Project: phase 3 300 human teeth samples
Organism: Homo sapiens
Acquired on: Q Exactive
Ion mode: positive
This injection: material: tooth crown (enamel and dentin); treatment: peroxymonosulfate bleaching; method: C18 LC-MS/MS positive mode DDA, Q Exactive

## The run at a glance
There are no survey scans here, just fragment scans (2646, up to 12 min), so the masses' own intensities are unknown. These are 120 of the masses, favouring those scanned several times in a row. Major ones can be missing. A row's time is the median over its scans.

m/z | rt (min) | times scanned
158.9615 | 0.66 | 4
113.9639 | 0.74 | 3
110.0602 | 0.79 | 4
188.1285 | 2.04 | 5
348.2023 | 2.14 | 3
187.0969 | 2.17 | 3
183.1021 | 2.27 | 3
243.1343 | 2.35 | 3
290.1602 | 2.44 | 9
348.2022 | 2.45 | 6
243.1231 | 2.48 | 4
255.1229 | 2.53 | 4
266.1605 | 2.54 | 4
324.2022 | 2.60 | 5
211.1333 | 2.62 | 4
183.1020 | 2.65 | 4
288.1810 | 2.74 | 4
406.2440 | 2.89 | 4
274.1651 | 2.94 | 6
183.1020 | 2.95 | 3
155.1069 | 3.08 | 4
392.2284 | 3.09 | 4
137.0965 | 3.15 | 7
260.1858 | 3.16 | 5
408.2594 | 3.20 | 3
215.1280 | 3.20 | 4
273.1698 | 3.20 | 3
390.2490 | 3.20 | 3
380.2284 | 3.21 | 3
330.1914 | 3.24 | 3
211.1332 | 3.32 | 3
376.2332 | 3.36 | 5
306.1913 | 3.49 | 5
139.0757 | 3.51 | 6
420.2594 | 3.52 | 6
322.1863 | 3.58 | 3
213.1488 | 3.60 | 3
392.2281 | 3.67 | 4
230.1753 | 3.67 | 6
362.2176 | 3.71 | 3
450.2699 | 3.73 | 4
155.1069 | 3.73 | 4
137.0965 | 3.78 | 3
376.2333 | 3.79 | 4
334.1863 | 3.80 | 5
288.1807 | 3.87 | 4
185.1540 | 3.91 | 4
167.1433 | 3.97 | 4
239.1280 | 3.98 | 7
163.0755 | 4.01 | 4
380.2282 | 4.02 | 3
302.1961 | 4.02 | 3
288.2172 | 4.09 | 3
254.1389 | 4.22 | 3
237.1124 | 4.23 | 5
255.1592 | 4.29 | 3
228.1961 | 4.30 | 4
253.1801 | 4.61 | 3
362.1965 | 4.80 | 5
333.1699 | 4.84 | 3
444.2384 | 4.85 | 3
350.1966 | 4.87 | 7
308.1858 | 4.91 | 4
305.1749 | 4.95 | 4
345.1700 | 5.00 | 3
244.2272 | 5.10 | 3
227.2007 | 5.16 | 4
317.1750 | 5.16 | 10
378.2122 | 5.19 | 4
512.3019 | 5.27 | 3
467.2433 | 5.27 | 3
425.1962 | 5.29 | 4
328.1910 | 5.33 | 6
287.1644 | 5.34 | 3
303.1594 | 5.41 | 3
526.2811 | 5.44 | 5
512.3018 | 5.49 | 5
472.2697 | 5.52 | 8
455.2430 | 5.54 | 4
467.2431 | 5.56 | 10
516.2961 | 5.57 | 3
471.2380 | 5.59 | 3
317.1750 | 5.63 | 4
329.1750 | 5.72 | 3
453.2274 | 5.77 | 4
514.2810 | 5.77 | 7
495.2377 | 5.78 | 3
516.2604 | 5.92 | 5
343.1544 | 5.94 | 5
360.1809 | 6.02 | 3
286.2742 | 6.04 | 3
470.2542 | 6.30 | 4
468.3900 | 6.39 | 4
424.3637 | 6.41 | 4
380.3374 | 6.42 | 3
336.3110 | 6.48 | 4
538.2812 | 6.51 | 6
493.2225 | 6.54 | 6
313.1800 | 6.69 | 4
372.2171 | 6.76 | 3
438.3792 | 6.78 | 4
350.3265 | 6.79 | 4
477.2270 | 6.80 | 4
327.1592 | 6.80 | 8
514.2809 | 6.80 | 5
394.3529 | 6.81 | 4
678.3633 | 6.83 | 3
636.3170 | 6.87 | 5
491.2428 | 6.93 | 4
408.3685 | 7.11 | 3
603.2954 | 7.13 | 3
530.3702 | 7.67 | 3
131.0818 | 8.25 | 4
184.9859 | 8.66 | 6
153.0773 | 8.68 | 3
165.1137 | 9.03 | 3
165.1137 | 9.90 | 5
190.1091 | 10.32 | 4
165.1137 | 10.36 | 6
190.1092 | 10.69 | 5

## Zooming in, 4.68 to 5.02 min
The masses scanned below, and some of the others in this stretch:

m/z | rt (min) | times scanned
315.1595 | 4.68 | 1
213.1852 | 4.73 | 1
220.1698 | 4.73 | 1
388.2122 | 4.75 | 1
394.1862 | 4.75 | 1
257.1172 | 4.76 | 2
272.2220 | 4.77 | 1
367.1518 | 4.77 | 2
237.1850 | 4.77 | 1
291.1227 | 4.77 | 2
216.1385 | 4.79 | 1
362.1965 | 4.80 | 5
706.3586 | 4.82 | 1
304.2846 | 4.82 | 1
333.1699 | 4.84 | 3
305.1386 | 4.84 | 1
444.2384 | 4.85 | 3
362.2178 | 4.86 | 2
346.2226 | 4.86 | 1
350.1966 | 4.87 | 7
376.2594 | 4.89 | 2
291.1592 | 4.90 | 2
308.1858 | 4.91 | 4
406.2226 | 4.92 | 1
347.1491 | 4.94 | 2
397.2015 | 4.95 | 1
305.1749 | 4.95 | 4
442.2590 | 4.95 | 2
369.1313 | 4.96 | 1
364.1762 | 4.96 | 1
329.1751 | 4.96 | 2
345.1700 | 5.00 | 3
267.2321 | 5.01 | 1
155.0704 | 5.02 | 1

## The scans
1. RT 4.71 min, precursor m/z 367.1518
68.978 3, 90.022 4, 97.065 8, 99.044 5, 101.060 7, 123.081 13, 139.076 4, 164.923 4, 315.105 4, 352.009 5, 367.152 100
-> [M+Na]+ of C20H24O5; best candidate, uncertain: Terbufibrol, CC(C)(C)c1ccc(OCC(O)COc2ccc(C(=O)O)cc2)cc1. (p = 0.51).
Structure candidates for C20H24O5 [M+Na]+, most likely first: Terbufibrol, CC(C)(C)c1ccc(OCC(O)COc2ccc(C(=O)O)cc2)cc1 0.51; COc1ccc2cc(C(C)C(=O)OCC3COC(C)(C)O3)ccc2c1 0.04; 4-acetyloxybutyl 2-(6-methoxynaphthalen-2-yl)propanoate, COc1ccc2cc(C(C)C(=O)OCCCCOC(C)=O)ccc2c1 0.04; none of these 0.41
Annotated peaks: m/z 97.065 C6H9O+; m/z 99.044 C5H7O2+; m/z 101.060 C5H9O2+; m/z 139.076 C8H11O2+; m/z 367.152 C20H24NaO5+ precursor

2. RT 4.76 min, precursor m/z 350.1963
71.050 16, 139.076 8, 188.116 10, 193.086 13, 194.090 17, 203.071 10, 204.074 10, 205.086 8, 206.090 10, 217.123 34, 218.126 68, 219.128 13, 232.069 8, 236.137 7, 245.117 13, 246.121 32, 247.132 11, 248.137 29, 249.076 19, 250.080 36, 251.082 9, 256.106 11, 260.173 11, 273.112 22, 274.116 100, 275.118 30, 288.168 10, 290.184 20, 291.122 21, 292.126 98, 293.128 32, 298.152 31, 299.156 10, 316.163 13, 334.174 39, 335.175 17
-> Best ion formula, uncertain: C19H28NO5+. Much of the strong signal is not assigned to this ion.

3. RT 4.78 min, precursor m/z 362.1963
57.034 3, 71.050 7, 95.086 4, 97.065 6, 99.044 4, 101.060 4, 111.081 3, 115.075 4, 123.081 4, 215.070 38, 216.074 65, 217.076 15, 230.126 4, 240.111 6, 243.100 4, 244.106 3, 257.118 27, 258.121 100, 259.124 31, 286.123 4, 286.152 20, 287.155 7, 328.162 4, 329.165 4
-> Appears at about the same time as scan 1, and the two masses fit one molecule, C20H24O5, as [M+Na]+ there and [M+NH4]+ here. That would make the ion C20H28NO5+.

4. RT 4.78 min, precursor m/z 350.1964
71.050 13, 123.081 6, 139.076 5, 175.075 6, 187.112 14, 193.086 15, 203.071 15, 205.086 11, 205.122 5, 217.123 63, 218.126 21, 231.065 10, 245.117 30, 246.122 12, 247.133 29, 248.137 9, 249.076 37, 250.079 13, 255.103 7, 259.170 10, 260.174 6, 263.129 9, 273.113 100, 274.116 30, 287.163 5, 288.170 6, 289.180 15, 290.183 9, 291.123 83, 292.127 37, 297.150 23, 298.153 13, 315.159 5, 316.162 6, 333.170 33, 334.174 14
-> Likely formula C19H24O5 ([M+NH4]+, ion C19H28NO5+). (p = 0.99).
Annotated peaks: m/z 71.050 C4H7O+; m/z 139.076 C8H11O2+; m/z 175.075 C11H11O2+; m/z 187.112 C13H15O+; m/z 193.086 C11H13O3+; m/z 203.071 C12H11O3+; m/z 205.086 C12H13O3+; m/z 205.122 C13H17O2+; m/z 217.123 C14H17O2+; m/z 245.117 C15H17O3+; m/z 247.133 C15H19O3+; m/z 249.076 C13H13O5+; m/z 255.103 C16H15O3+; m/z 259.170 C17H23O2+; m/z 263.129 C15H19O4+; m/z 273.113 C16H17O4+; m/z 289.180 C18H25O3+; m/z 291.123 C16H19O5+; m/z 297.150 C19H21O3+; m/z 315.159 C19H23O4+; m/z 333.170 C19H25O5+

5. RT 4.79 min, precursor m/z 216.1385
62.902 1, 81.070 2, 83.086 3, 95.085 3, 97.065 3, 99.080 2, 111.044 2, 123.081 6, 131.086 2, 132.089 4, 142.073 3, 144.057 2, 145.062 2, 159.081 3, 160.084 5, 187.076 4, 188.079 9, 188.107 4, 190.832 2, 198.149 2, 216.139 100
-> Precursor loses C2H4 to 188.107. Low-mass fragments fit 131.086 C10H11+, 97.065 C6H9O+, 95.085 C7H11+, 83.086 C6H11+, 81.070 C6H9+. No formula scored well. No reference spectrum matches.

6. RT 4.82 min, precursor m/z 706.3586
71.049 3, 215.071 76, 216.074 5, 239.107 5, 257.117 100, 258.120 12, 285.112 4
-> Best ion formula, uncertain: C40H52NO10+. This ion alone may not settle the call. (p = 0.72).
Annotated peaks: m/z 215.071 C13H11O3+; m/z 239.107 C16H15O2+; m/z 257.117 C16H17O3+; m/z 285.112 C17H17O4+

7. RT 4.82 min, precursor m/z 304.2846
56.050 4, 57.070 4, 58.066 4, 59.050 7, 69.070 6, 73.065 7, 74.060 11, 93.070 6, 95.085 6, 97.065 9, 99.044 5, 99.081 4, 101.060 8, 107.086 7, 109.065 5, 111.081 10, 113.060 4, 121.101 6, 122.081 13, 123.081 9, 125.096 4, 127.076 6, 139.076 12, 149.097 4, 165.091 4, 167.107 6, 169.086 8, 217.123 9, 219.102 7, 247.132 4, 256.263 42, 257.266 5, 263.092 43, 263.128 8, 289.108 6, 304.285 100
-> Ion formula C17H38NO3+; adduct and structure open. A better scan would help confirm this. (p = 0.96).
Structure candidates for C17H38NO3 [M]+, most likely first: CCCCCCCCCCCCC[N+](O)(CCO)CCO (in silico) 0.14; none of these 0.86
Annotated peaks: m/z 56.050 C3H6N+; m/z 57.070 C4H9+; m/z 58.066 C3H8N+; m/z 59.050 C3H7O+; m/z 69.070 C5H9+; m/z 73.065 C4H9O+; m/z 74.060 C3H8NO+; m/z 93.070 C7H9+; m/z 95.085 C7H11+; m/z 97.065 C6H9O+; m/z 99.044 C5H7O2+; m/z 99.081 C6H11O+; m/z 101.060 C5H9O2+; m/z 107.086 C8H11+; m/z 109.065 C7H9O+; m/z 111.081 C7H11O+; m/z 113.060 C6H9O2+; m/z 121.101 C9H13+; m/z 122.081 C4H12NO3+; m/z 125.096 C8H13O+; m/z 127.076 C7H11O2+; m/z 256.263 C16H34NO+; m/z 304.285 C17H38NO3+ precursor

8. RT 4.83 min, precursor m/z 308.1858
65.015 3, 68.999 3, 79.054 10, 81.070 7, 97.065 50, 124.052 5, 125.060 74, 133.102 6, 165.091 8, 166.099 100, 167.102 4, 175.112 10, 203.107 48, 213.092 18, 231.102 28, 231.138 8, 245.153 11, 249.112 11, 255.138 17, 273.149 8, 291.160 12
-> Ion formula C17H26NO4+; adduct and structure open. (p = 1.00).
Annotated peaks: m/z 79.054 C6H7+; m/z 81.070 C6H9+; m/z 97.065 C6H9O+; m/z 125.060 C7H9O2+; m/z 133.102 C10H13+; m/z 165.091 C10H13O2+; m/z 166.099 C10H14O2+•; m/z 175.112 C12H15O+; m/z 203.107 C13H15O2+; m/z 213.092 C14H13O2+; m/z 231.102 C14H15O3+; m/z 231.138 C15H19O2+; m/z 245.153 C16H21O2+; m/z 255.138 C17H19O2+; m/z 273.149 C17H21O3+; m/z 291.160 C17H23O4+

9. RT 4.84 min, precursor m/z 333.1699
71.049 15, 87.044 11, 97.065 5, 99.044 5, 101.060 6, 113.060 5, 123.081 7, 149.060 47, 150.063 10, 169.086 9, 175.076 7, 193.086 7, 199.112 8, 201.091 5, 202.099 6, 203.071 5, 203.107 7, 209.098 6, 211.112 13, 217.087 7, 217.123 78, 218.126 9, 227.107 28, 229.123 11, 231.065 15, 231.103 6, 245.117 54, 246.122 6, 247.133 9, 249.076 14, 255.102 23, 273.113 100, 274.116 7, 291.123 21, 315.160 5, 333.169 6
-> Appears at about the same time as scan 4, and together they fit one molecule, C19H24O5, as [M+NH4]+ there and [M+H]+ here. The ion is then C19H25O5+.
Annotated peaks: m/z 71.049 C4H7O+; m/z 87.044 C4H7O2+; m/z 97.065 C6H9O+; m/z 99.044 C5H7O2+; m/z 101.060 C5H9O2+; m/z 113.060 C6H9O2+; m/z 149.060 C9H9O2+; m/z 169.086 C9H13O3+; m/z 175.076 C11H11O2+; m/z 193.086 C11H13O3+; m/z 199.112 C14H15O+; m/z 201.091 C13H13O2+; m/z 203.071 C12H11O3+; m/z 203.107 C13H15O2+; m/z 211.112 C15H15O+; m/z 217.123 C14H17O2+; m/z 227.107 C15H15O2+; m/z 229.123 C15H17O2+; m/z 231.065 C13H11O4+; m/z 231.103 C14H15O3+; m/z 245.117 C15H17O3+; m/z 247.133 C15H19O3+; m/z 249.076 C13H13O5+; m/z 255.102 C16H15O3+; m/z 273.113 C16H17O4+; m/z 291.123 C16H19O5+; m/z 315.160 C19H23O4+; m/z 333.169 C19H25O5+ precursor

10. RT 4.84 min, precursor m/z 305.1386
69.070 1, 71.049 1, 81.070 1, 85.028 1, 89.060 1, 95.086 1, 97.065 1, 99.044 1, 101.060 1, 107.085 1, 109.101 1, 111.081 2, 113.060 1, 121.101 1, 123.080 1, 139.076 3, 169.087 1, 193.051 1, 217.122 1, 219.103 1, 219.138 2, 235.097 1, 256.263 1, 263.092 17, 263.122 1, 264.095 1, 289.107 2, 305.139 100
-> Best ion formula, uncertain: C17H21O5+. (p = 0.65).
Annotated peaks: m/z 71.049 C4H7O+; m/z 81.070 C6H9+; m/z 85.028 C4H5O2+; m/z 95.086 C7H11+; m/z 101.060 C5H9O2+; m/z 109.101 C8H13+; m/z 111.081 C7H11O+; m/z 113.060 C6H9O2+; m/z 121.101 C9H13+; m/z 139.076 C8H11O2+; m/z 193.051 C10H9O4+; m/z 217.122 C14H17O2+; m/z 219.103 C13H15O3+; m/z 219.138 C14H19O2+; m/z 235.097 C13H15O4+; m/z 263.092 C14H15O5+; m/z 305.139 C17H21O5+ precursor

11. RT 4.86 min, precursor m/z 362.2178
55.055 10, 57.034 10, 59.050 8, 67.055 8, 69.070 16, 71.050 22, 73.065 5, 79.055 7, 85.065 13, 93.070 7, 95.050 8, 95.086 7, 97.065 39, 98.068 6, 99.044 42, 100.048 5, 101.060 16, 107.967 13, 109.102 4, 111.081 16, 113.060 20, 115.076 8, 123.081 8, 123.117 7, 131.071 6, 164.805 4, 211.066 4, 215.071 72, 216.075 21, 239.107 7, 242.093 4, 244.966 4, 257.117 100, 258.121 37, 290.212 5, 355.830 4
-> Ion formula C17H32NO7+; adduct and structure open. A better scan would help confirm this. Much of the strong signal is not assigned to this ion.

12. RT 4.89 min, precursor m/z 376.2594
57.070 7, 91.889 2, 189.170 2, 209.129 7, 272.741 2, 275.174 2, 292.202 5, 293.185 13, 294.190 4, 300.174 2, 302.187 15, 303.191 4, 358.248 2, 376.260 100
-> [M+H]+ of C21H33N3O3, probably CC(C)(C)C(=O)Nc1cc(NC(=O)C(C)(C)C)cc(NC(=O)C(C)(C)C)c1. (p = 0.76). Likely class: Benzene and substituted derivatives.
Structure candidates for C21H33N3O3 [M+H]+, most likely first: CC(C)(C)C(=O)Nc1cc(NC(=O)C(C)(C)C)cc(NC(=O)C(C)(C)C)c1 0.76; none of these 0.24
Annotated peaks: m/z 57.070 C4H9+; m/z 209.129 C11H17N2O2+; m/z 292.202 C16H26N3O2+; m/z 302.187 C17H24N3O2+; m/z 376.260 C21H34N3O3+ precursor

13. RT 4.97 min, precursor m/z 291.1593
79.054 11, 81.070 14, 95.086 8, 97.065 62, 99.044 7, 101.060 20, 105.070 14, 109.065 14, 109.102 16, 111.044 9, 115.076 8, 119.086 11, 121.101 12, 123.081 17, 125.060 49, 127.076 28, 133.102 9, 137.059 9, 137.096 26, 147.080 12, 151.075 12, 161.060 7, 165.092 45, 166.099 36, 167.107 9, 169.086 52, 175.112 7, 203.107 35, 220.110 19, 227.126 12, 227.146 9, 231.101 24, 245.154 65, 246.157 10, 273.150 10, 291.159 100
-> Ion formula C17H23O4+; adduct and structure open. (p = 0.99).
Annotated peaks: m/z 79.054 C6H7+; m/z 81.070 C6H9+; m/z 95.086 C7H11+; m/z 97.065 C6H9O+; m/z 99.044 C5H7O2+; m/z 101.060 C5H9O2+; m/z 105.070 C8H9+; m/z 109.065 C7H9O+; m/z 109.102 C8H13+; m/z 111.044 C6H7O2+; m/z 115.076 C6H11O2+; m/z 119.086 C9H11+; m/z 121.101 C9H13+; m/z 125.060 C7H9O2+; m/z 127.076 C7H11O2+; m/z 133.102 C10H13+; m/z 137.059 C8H9O2+; m/z 137.096 C9H13O+; m/z 147.080 C10H11O+; m/z 151.075 C9H11O2+; m/z 161.060 C10H9O2+; m/z 165.092 C10H13O2+; m/z 166.099 C10H14O2+•; m/z 167.107 C10H15O2+; m/z 169.086 C9H13O3+; m/z 175.112 C12H15O+; m/z 203.107 C13H15O2+; m/z 220.110 C13H16O3+•; m/z 231.101 C14H15O3+; m/z 245.154 C16H21O2+; m/z 273.150 C17H21O3+; m/z 291.159 C17H23O4+ precursor

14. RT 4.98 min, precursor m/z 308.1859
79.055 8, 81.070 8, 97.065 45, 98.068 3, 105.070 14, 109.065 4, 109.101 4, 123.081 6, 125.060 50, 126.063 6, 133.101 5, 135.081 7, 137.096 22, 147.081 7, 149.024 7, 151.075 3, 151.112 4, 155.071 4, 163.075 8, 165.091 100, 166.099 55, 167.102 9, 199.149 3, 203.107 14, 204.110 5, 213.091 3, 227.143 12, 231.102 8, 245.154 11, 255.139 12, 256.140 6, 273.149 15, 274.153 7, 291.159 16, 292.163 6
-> Likely formula C17H22O4 ([M+NH4]+, ion C17H26NO4+). (p = 0.96).
Annotated peaks: m/z 79.055 C6H7+; m/z 81.070 C6H9+; m/z 97.065 C6H9O+; m/z 105.070 C8H9+; m/z 109.101 C8H13+; m/z 125.060 C7H9O2+; m/z 133.101 C10H13+; m/z 135.081 C9H11O+; m/z 137.096 C9H13O+; m/z 147.081 C10H11O+; m/z 149.024 C8H5O3+; m/z 151.112 C10H15O+; m/z 155.071 C8H11O3+; m/z 163.075 C10H11O2+; m/z 165.091 C10H13O2+; m/z 166.099 C10H14O2+•; m/z 203.107 C13H15O2+; m/z 227.143 C16H19O+; m/z 231.102 C14H15O3+; m/z 245.154 C16H21O2+; m/z 255.139 C17H19O2+; m/z 273.149 C17H21O3+

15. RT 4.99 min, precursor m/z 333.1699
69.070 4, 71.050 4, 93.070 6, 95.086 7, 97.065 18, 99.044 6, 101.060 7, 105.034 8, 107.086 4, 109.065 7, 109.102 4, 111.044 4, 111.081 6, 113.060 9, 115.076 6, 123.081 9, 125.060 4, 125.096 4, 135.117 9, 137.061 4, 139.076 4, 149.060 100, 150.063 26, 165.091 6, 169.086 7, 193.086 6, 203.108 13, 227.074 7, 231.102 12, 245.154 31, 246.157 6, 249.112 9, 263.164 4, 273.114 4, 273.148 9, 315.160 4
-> This mass peaks at the same time as that of scan 4, and together they fit one molecule, C19H24O5, as [M+NH4]+ there and [M+H]+ here. The ion is then C19H25O5+.
Annotated peaks: m/z 69.070 C5H9+; m/z 71.050 C4H7O+; m/z 93.070 C7H9+; m/z 95.086 C7H11+; m/z 97.065 C6H9O+; m/z 99.044 C5H7O2+; m/z 101.060 C5H9O2+; m/z 105.034 C7H5O+; m/z 109.065 C7H9O+; m/z 111.081 C7H11O+; m/z 113.060 C6H9O2+; m/z 115.076 C6H11O2+; m/z 135.117 C10H15+; m/z 139.076 C8H11O2+; m/z 149.060 C9H9O2+; m/z 165.091 C10H13O2+; m/z 169.086 C9H13O3+; m/z 193.086 C11H13O3+; m/z 203.108 C13H15O2+; m/z 231.102 C14H15O3+; m/z 245.154 C16H21O2+; m/z 249.112 C14H17O4+; m/z 263.164 C16H23O3+; m/z 315.160 C19H23O4+

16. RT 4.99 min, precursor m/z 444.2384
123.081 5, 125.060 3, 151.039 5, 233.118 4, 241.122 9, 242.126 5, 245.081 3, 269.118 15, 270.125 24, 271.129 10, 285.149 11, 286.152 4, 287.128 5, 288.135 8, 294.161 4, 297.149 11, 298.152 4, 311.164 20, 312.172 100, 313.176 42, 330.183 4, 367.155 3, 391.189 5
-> Likely formula C25H30O6 ([M+NH4]+, ion C25H34NO6+). (p = 0.78).
Annotated peaks: m/z 151.039 C8H7O3+; m/z 241.122 C16H17O2+; m/z 269.118 C17H17O3+; m/z 285.149 C18H21O3+; m/z 287.128 C17H19O4+; m/z 297.149 C19H21O3+; m/z 311.164 C20H23O3+; m/z 312.172 C20H24O3+•

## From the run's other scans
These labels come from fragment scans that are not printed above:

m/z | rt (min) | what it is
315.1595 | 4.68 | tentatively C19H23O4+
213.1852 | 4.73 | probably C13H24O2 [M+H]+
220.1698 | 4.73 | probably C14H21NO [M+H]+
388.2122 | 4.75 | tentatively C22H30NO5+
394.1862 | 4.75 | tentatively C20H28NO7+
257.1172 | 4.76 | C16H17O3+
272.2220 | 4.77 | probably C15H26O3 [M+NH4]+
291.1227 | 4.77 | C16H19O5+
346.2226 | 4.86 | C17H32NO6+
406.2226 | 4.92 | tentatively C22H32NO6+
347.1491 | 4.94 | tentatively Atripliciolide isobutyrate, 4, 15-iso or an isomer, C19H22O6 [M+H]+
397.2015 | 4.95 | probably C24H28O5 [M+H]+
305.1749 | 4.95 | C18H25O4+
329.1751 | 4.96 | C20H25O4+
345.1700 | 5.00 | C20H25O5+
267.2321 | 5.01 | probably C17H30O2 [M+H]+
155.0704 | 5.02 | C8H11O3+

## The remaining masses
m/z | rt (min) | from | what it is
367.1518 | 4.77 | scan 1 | tentatively Terbufibrol, C20H24O5 [M+Na]+
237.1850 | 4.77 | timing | probably [M+H-H2O]+ of the molecule that gives 272.2220 (C15H26O3)
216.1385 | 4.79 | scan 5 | unassigned
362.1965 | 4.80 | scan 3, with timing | probably [M+NH4]+ of the molecule that gives 367.1518 (tentatively Terbufibrol)
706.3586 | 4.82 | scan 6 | tentatively C40H52NO10+
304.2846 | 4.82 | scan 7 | probably C17H38NO3+
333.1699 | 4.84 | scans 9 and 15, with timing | probably [M+H]+ of the molecule that gives 350.1966 (C19H24O5)
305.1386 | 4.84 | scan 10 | tentatively C17H21O5+
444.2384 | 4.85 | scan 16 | probably C25H30O6 [M+NH4]+
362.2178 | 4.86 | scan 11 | probably C17H32NO7+ (the spectrum may be mixed)
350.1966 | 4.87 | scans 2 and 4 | probably C19H24O5 [M+NH4]+
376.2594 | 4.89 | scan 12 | likely CC(C)(C)C(=O)Nc1cc(NC(=O)C(C)(C)C)cc(NC(=O)C(C)(C)C)c1, C21H33N3O3 [M+H]+, usually a lab contaminant
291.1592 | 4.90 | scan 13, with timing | probably [M+H]+ of the molecule that gives 308.1858 (C17H22O4)
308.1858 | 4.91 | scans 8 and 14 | probably C17H22O4 [M+NH4]+
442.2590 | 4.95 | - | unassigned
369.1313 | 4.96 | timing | probably [M+Na]+ of the molecule that gives 347.1491 (tentatively Atripliciolide isobutyrate, 4, 15-iso or an isomer)
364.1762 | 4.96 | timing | probably [M+NH4]+ of the molecule that gives 347.1491 (tentatively Atripliciolide isobutyrate, 4, 15-iso or an isomer)

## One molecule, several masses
- At 4.77 min, 2 masses probably come from one molecule, C15H26O3: 272.2220 [M+NH4]+ and 237.1850 [M+H-H2O]+.
- At 4.77 min, 2 masses probably come from one molecule, tentatively Terbufibrol (C20H24O5): 367.1518 [M+Na]+ and 362.1965 [M+NH4]+.
- At 4.87 min, 2 masses probably come from one molecule, C19H24O5: 350.1966 [M+NH4]+ and 333.1699 [M+H]+.
- At 4.91 min, 2 masses probably come from one molecule, C17H22O4: 308.1858 [M+NH4]+ and 291.1592 [M+H]+.
- At 4.94 min, 3 masses probably come from one molecule, tentatively Atripliciolide isobutyrate, 4, 15-iso or an isomer (C19H22O6): 347.1491 [M+H]+, 369.1313 [M+Na]+ and 364.1762 [M+NH4]+.